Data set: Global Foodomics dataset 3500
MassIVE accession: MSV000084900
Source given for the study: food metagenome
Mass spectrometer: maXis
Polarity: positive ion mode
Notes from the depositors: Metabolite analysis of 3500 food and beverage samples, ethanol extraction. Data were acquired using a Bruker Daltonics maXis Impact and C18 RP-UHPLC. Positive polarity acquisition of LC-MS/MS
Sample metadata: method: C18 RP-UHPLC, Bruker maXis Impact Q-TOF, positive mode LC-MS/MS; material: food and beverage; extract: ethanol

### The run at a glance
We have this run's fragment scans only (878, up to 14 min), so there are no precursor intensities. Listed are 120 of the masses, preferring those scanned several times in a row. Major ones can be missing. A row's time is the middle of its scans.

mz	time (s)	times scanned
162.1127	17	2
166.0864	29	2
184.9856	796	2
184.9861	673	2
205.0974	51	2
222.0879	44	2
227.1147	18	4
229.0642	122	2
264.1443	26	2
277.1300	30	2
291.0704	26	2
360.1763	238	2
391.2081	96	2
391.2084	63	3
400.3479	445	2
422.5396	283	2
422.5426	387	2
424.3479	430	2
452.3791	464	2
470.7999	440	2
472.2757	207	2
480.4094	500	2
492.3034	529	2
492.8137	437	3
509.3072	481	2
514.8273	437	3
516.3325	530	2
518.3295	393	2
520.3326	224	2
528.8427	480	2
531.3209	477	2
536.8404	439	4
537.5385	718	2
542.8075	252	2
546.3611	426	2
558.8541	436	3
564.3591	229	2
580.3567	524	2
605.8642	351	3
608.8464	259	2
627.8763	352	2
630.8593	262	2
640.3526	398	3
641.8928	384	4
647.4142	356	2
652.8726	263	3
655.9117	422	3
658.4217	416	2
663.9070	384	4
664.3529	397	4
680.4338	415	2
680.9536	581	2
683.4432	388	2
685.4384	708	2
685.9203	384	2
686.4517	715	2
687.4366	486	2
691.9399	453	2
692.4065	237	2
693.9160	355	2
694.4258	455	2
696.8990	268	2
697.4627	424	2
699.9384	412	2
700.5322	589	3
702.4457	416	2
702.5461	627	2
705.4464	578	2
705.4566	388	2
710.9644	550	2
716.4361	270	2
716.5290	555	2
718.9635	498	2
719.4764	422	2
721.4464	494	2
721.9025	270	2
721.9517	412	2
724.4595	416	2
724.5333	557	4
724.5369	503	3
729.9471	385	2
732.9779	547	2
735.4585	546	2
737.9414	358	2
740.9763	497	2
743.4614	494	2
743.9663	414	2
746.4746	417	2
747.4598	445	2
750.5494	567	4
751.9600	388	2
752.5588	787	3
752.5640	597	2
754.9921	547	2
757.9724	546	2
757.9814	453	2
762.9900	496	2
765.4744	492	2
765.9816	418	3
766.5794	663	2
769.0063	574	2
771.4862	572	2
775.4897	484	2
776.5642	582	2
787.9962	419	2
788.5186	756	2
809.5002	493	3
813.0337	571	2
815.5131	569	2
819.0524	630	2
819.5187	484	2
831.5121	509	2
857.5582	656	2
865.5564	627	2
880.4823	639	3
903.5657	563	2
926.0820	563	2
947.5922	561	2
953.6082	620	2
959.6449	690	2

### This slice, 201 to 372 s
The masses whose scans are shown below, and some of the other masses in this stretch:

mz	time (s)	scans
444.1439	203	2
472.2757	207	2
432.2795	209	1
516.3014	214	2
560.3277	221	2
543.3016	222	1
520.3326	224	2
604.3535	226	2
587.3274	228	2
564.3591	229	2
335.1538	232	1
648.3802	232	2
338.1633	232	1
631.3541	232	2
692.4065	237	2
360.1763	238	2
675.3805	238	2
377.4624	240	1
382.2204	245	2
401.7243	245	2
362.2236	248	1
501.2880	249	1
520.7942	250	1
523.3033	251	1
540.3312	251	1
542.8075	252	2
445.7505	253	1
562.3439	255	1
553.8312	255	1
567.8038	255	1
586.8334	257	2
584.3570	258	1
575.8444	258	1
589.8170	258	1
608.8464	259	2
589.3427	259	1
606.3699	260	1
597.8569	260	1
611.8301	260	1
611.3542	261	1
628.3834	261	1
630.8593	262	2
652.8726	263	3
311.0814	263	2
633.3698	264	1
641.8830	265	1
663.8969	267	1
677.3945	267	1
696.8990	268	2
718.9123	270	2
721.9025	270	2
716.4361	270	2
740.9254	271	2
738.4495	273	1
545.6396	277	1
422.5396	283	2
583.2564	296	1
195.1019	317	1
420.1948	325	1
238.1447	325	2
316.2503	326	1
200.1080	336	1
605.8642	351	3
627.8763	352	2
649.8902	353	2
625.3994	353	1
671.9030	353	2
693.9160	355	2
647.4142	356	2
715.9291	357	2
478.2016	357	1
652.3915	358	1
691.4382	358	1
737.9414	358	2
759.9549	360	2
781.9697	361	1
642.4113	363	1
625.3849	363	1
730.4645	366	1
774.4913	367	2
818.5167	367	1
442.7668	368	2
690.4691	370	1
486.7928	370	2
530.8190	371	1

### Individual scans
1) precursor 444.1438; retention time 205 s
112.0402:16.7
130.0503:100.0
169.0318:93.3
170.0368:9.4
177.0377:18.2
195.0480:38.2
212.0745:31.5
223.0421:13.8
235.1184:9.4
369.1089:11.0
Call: Candidate ion formulas, none certain: C18H26N3O8S+ 0.11. Neutral losses: C2H5NO2 to 369.1089. Fragments with one fitting formula: 112.0402 C5H6NO2+.

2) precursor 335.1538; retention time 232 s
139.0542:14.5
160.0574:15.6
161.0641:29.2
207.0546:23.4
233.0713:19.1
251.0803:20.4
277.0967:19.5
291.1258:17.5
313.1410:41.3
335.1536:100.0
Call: Likely metal adduct ion. Estimated probability 0.70.

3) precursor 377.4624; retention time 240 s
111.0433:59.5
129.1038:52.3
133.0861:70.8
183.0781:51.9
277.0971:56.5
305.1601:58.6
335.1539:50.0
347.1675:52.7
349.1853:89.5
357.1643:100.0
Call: Unknown.

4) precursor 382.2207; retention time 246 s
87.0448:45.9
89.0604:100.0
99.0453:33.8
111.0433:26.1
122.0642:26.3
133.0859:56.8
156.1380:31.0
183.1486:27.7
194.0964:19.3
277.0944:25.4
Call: Fragments with one fitting formula: 89.0604 C4H9O2+, 87.0448 C4H7O2+.

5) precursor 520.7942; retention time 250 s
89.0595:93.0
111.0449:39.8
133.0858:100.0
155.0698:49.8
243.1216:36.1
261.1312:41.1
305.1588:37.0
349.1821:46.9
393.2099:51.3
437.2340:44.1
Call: Fragments with one fitting formula: 89.0595 C4H9O2+.

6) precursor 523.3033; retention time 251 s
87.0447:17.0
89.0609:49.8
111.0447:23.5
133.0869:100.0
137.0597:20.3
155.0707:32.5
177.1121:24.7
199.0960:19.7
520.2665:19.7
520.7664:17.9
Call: Candidate ion formulas, none certain: C25H48O9P+ 0.17. Fragments with one fitting formula: 89.0609 C4H9O2+, 87.0447 C4H7O2+.

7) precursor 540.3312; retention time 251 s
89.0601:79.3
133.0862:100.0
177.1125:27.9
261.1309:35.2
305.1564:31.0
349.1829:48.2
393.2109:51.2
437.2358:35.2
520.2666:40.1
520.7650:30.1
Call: Fragments with one fitting formula: 89.0601 C4H9O2+.

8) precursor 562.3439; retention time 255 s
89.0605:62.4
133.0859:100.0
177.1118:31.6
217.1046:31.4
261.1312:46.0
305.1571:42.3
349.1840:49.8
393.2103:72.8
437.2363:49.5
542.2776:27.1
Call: Fragments with one fitting formula: 89.0605 C4H9O2+.

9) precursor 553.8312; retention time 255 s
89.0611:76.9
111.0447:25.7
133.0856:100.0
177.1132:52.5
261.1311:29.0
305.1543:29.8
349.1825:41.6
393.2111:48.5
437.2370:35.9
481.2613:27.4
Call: Fragments with one fitting formula: 89.0611 C4H9O2+.

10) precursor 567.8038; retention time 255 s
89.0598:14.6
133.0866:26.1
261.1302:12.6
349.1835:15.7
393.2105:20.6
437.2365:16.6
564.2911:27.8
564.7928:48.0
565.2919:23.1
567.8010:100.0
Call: Fragments with one fitting formula: 89.0598 C4H9O2+.

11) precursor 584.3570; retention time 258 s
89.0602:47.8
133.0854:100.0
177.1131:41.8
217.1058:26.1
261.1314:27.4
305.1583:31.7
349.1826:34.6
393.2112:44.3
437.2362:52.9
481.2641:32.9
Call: Candidate ion formulas, none certain: C34H50NO7+ 0.08. Fragments with one fitting formula: 89.0602 C4H9O2+.

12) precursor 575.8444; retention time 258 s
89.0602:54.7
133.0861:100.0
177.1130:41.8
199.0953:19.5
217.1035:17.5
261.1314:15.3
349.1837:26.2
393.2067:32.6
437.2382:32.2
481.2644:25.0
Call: Fragments with one fitting formula: 89.0602 C4H9O2+.

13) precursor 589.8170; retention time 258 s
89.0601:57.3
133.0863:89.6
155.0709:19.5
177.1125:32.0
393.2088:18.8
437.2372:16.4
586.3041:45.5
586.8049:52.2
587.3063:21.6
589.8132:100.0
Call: Fragments with one fitting formula: 89.0601 C4H9O2+.

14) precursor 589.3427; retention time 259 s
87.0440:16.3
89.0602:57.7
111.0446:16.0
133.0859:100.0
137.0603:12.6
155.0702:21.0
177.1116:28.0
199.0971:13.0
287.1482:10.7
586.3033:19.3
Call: Fragments with one fitting formula: 89.0602 C4H9O2+, 87.0440 C4H7O2+.

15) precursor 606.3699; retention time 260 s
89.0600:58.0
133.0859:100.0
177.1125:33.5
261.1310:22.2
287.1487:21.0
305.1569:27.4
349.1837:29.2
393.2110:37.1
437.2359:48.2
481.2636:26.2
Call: Fragments with one fitting formula: 89.0600 C4H9O2+.

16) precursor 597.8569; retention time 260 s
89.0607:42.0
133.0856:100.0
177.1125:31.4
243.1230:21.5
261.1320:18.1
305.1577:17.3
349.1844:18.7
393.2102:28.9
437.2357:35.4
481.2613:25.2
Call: Fragments with one fitting formula: 89.0607 C4H9O2+.

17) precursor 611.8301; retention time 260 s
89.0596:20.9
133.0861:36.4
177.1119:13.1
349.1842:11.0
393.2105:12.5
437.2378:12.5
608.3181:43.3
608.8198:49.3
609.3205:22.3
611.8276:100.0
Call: Fragments with one fitting formula: 89.0596 C4H9O2+.

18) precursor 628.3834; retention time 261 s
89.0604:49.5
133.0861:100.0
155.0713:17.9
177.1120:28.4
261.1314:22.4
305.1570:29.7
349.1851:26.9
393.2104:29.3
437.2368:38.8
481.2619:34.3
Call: Candidate ion formulas, none certain: C36H54NO8+ 0.13. Fragments with one fitting formula: 89.0604 C4H9O2+.

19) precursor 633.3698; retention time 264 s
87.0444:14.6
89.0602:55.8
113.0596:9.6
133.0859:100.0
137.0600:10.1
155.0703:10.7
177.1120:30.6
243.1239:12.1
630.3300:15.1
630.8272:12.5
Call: Fragments with one fitting formula: 89.0602 C4H9O2+, 87.0444 C4H7O2+.

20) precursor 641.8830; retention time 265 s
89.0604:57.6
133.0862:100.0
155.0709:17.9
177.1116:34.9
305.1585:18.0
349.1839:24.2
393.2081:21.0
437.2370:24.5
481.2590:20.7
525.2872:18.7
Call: Fragments with one fitting formula: 89.0604 C4H9O2+.

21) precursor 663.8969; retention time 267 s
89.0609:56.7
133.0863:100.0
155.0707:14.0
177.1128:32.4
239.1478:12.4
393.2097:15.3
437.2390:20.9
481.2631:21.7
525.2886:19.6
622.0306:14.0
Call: Fragments with one fitting formula: 89.0609 C4H9O2+.

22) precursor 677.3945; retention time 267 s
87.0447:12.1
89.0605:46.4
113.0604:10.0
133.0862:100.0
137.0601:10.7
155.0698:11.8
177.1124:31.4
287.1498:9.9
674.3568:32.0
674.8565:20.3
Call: Fragments with one fitting formula: 89.0605 C4H9O2+, 87.0447 C4H7O2+.

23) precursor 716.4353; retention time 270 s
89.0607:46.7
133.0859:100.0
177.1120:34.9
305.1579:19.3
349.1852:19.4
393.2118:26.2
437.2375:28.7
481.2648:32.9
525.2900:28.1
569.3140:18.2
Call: Candidate ion formulas, none certain: C40H62NO10+ 0.08. Fragments with one fitting formula: 89.0607 C4H9O2+.

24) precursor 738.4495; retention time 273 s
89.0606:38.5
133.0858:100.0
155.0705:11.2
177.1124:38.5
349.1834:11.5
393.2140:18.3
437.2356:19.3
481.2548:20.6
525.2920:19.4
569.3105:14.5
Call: Fragments with one fitting formula: 89.0606 C4H9O2+.

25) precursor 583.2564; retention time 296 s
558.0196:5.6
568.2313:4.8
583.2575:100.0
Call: Best ion formula, uncertain: C30H40NaO10+. This ion alone may not settle the call.

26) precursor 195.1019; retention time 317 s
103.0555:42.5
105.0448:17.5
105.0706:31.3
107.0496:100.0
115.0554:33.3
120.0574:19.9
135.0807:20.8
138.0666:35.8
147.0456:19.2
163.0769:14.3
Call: C11H15O3+; most likely C11H14O3 as [M+H]+. No structure assigned. Estimated probability 0.76.
Peaks: 103.0555: C8H7+ loss of C3H8O3; 105.0706: C8H9+ loss of C3H6O3; 107.0496: C7H7O+ loss of C4H8O2; 115.0554: C9H7+; 135.0807: C9H11O+ loss of C2H4O2; 147.0456: C9H7O2+; 163.0769: C10H11O2+ loss of CH4O

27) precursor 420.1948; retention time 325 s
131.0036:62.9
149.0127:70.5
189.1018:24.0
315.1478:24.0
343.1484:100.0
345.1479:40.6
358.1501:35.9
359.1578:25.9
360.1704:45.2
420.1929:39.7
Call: Best ion formula, uncertain: C20H31NNaO7+. This ion alone may not settle the call.

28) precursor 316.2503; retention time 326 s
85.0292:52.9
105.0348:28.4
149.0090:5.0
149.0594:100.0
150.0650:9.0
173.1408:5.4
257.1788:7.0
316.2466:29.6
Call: Best ion formula, uncertain: C17H34NO4+. Estimated probability 0.69.
Peaks: 85.0292: C4H5O2+; 105.0348: C7H5O+; 149.0594: C9H9O2+; 316.2466: precursor

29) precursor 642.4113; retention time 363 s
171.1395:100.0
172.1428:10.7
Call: Candidate ion formulas, none certain: C36H56N3O7+ 0.26.

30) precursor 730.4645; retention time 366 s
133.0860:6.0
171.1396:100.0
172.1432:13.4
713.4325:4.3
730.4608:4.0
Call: C34H68NO15+; most likely C34H64O15 as [M+NH4]+. No structure assigned. Estimated probability 0.91.
Peaks: 171.1396: C10H19O2+; 713.4325: C34H65O15+ loss of NH3; 730.4608: precursor
Structure candidates for C34H64O15 [M+NH4]+, most likely first: CCCCCCCC(=O)OCCOCCOCCOCCOCCOCCOCCOCCOCCOCCOC(=O)CCCCC(=O)O 0.46; CCCCC(CC)C(=O)OCCOCCOCCOCCOCCOCCOCCOCCOCCOCCOC(=O)CCCCC(=O)O 0.08; other 0.46

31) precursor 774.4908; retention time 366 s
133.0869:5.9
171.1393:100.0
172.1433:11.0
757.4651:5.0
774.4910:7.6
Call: [M+NH4]+ of C36H68O16; best candidate, uncertain: CCCCCCCC(=O)OCCOCCOCCOCCOCCOCCOCCOCCOCCOCCOCCOC(=O)CCCCC(=O)O. Estimated probability 0.68.
Peaks: 171.1393: C10H19O2+; 757.4651: C36H69O16+ loss of NH3; 774.4910: precursor
Structure candidates for C36H68O16 [M+NH4]+, most likely first: CCCCCCCC(=O)OCCOCCOCCOCCOCCOCCOCCOCCOCCOCCOCCOC(=O)CCCCC(=O)O 0.68; other 0.32

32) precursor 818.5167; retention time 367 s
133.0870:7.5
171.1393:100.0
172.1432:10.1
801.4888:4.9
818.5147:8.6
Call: C38H76NO17+; most likely C38H72O17 as [M+NH4]+. No structure assigned. Estimated probability 0.76.
Peaks: 171.1393: C10H19O2+; 801.4888: C38H73O17+ loss of NH3; 818.5147: precursor
Structure candidates for C38H72O17 [M+NH4]+, most likely first: CCCCCCCC(=O)OCCOCCOCCOCCOCCOCCOCCOCCOCCOCCOCCOCCOC(=O)CCCCC(=O)O 0.50; CCCCC(CC)C(=O)OCCOCCOCCOCCOCCOCCOCCOCCOCCOCCOCCOCCOC(=O)CCCCC(=O)O 0.04; other 0.46

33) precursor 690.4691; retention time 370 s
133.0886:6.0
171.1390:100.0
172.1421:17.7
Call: Likely CCCCCCCC(=O)OCCOCCOCCOCCOCCOCCOCCOCCOCCOCCOCCOCCO (C32H64O14, [M+NH4]+). Estimated probability 0.76. Likely class: Fatty Acyls.
Peaks: 171.1390: C10H19O2+ from *CCOC(=O)CCCCCCC
Structure candidates for C32H64O14 [M+NH4]+, most likely first: CCCCCCCC(=O)OCCOCCOCCOCCOCCOCCOCCOCCOCCOCCOCCOCCO 0.76; other 0.24

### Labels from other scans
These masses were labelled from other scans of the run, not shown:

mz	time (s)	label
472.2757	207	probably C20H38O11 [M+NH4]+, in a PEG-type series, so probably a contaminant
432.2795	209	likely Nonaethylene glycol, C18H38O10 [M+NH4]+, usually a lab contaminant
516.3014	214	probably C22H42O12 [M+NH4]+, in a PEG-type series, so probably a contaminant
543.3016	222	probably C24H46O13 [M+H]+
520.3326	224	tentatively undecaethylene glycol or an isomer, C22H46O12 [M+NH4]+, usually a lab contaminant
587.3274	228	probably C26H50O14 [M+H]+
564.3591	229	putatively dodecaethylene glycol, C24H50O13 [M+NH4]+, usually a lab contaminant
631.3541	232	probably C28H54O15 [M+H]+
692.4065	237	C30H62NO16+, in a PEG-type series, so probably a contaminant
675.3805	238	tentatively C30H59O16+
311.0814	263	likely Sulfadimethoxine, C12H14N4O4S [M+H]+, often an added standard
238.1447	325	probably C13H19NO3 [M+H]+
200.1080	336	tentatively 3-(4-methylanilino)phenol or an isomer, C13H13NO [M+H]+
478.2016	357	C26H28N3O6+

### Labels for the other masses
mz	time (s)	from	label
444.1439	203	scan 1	unlabelled
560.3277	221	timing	probably [M+NH4]+ of the molecule that gives 543.3016 (C24H46O13)
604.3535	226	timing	probably [M+NH4]+ of the molecule that gives 587.3274 (C26H50O14)
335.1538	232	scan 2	probably a metal adduct ion
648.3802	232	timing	probably [M+NH4]+ of the molecule that gives 631.3541 (C28H54O15)
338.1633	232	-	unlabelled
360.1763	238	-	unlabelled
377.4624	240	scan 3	unlabelled
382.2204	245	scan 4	unlabelled
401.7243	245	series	likely an ethoxylated polymer, in a series with steps of C2H4O
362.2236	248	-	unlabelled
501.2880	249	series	likely an ethoxylated polymer, in a series with steps of C2H4O
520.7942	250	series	likely an ethoxylated polymer, in a series with steps of C2H4O
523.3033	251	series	likely an ethoxylated polymer, in a series with steps of C2H4O
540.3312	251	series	likely an ethoxylated polymer, in a series with steps of C2H4O
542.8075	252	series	likely an ethoxylated polymer, in a series with steps of C2H4O
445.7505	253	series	likely an ethoxylated polymer, in a series with steps of C2H4O
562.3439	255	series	likely an ethoxylated polymer, in a series with steps of C2H4O
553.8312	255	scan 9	unlabelled
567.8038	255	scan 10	unlabelled
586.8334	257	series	likely an ethoxylated polymer, in a series with steps of C2H4O
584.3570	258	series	likely an ethoxylated polymer, in a series with steps of C2H4O
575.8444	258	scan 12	unlabelled
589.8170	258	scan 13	unlabelled
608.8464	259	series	likely an ethoxylated polymer, in a series with steps of C2H4O
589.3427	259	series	likely an ethoxylated polymer, in a series with steps of C2H4O
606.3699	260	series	likely an ethoxylated polymer, in a series with steps of C2H4O
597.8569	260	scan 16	unlabelled
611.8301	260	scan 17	unlabelled
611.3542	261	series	likely an ethoxylated polymer, in a series with steps of C2H4O
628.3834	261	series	likely an ethoxylated polymer, in a series with steps of C2H4O
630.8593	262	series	likely an ethoxylated polymer, in a series with steps of C2H4O
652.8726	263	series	likely an ethoxylated polymer, in a series with steps of C2H4O
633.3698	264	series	likely an ethoxylated polymer, in a series with steps of C2H4O
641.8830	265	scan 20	unlabelled
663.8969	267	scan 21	unlabelled
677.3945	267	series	likely an ethoxylated polymer, in a series with steps of C2H4O
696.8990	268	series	likely an ethoxylated polymer, in a series with steps of C2H4O
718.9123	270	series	likely an ethoxylated polymer, in a series with steps of C2H4O
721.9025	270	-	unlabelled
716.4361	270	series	likely an ethoxylated polymer, in a series with steps of C2H4O
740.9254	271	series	likely an ethoxylated polymer, in a series with steps of C2H4O
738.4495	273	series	likely an ethoxylated polymer, in a series with steps of C2H4O
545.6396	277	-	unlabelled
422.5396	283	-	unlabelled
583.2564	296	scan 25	tentatively C30H40NaO10+
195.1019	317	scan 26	probably C11H14O3 [M+H]+
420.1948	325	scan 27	tentatively C20H31NNaO7+
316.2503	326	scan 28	tentatively C17H34NO4+
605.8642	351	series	likely an ethoxylated polymer, in a series with steps of C2H4O
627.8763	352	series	likely an ethoxylated polymer, in a series with steps of C2H4O
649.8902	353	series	likely an ethoxylated polymer, in a series with steps of C2H4O
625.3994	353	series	likely an ethoxylated polymer, in a series with steps of C2H4O
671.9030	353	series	likely an ethoxylated polymer, in a series with steps of C2H4O
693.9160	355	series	likely an ethoxylated polymer, in a series with steps of C2H4O
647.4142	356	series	likely an ethoxylated polymer, in a series with steps of C2H4O
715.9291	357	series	likely an ethoxylated polymer, in a series with steps of C2H4O
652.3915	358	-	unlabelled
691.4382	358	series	likely an ethoxylated polymer, in a series with steps of C2H4O
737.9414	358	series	likely an ethoxylated polymer, in a series with steps of C2H4O
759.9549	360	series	likely an ethoxylated polymer, in a series with steps of C2H4O
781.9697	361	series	likely an ethoxylated polymer, in a series with steps of C2H4O
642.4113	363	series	likely an ethoxylated polymer, in a series with steps of C2H4O
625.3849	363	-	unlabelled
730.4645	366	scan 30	probably C34H64O15 [M+NH4]+, in a PEG-type series, so probably a contaminant
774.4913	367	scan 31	tentatively CCCCCCCC(=O)OCCOCCOCCOCCOCCOCCOCCOCCOCCOCCOCCOC(=O)CCCCC(=O)O, C36H68O16 [M+NH4]+, usually a lab contaminant
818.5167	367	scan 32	probably C38H72O17 [M+NH4]+, in a PEG-type series, so probably a contaminant
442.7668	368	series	likely an ethoxylated polymer, in a series with steps of C2H4O
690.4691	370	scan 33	likely CCCCCCCC(=O)OCCOCCOCCOCCOCCOCCOCCOCCOCCOCCOCCOCCO, C32H64O14 [M+NH4]+, usually a lab contaminant
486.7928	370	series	likely an ethoxylated polymer, in a series with steps of C2H4O
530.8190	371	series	likely an ethoxylated polymer, in a series with steps of C2H4O

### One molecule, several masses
- At 222 s, 2 masses probably come from one molecule, C24H46O13: 543.3016 [M+H]+ and 560.3277 [M+NH4]+.
- At 228 s, 2 masses probably come from one molecule, C26H50O14: 587.3274 [M+H]+ and 604.3535 [M+NH4]+.
- At 232 s, 2 masses probably come from one molecule, C28H54O15: 631.3541 [M+H]+ and 648.3802 [M+NH4]+.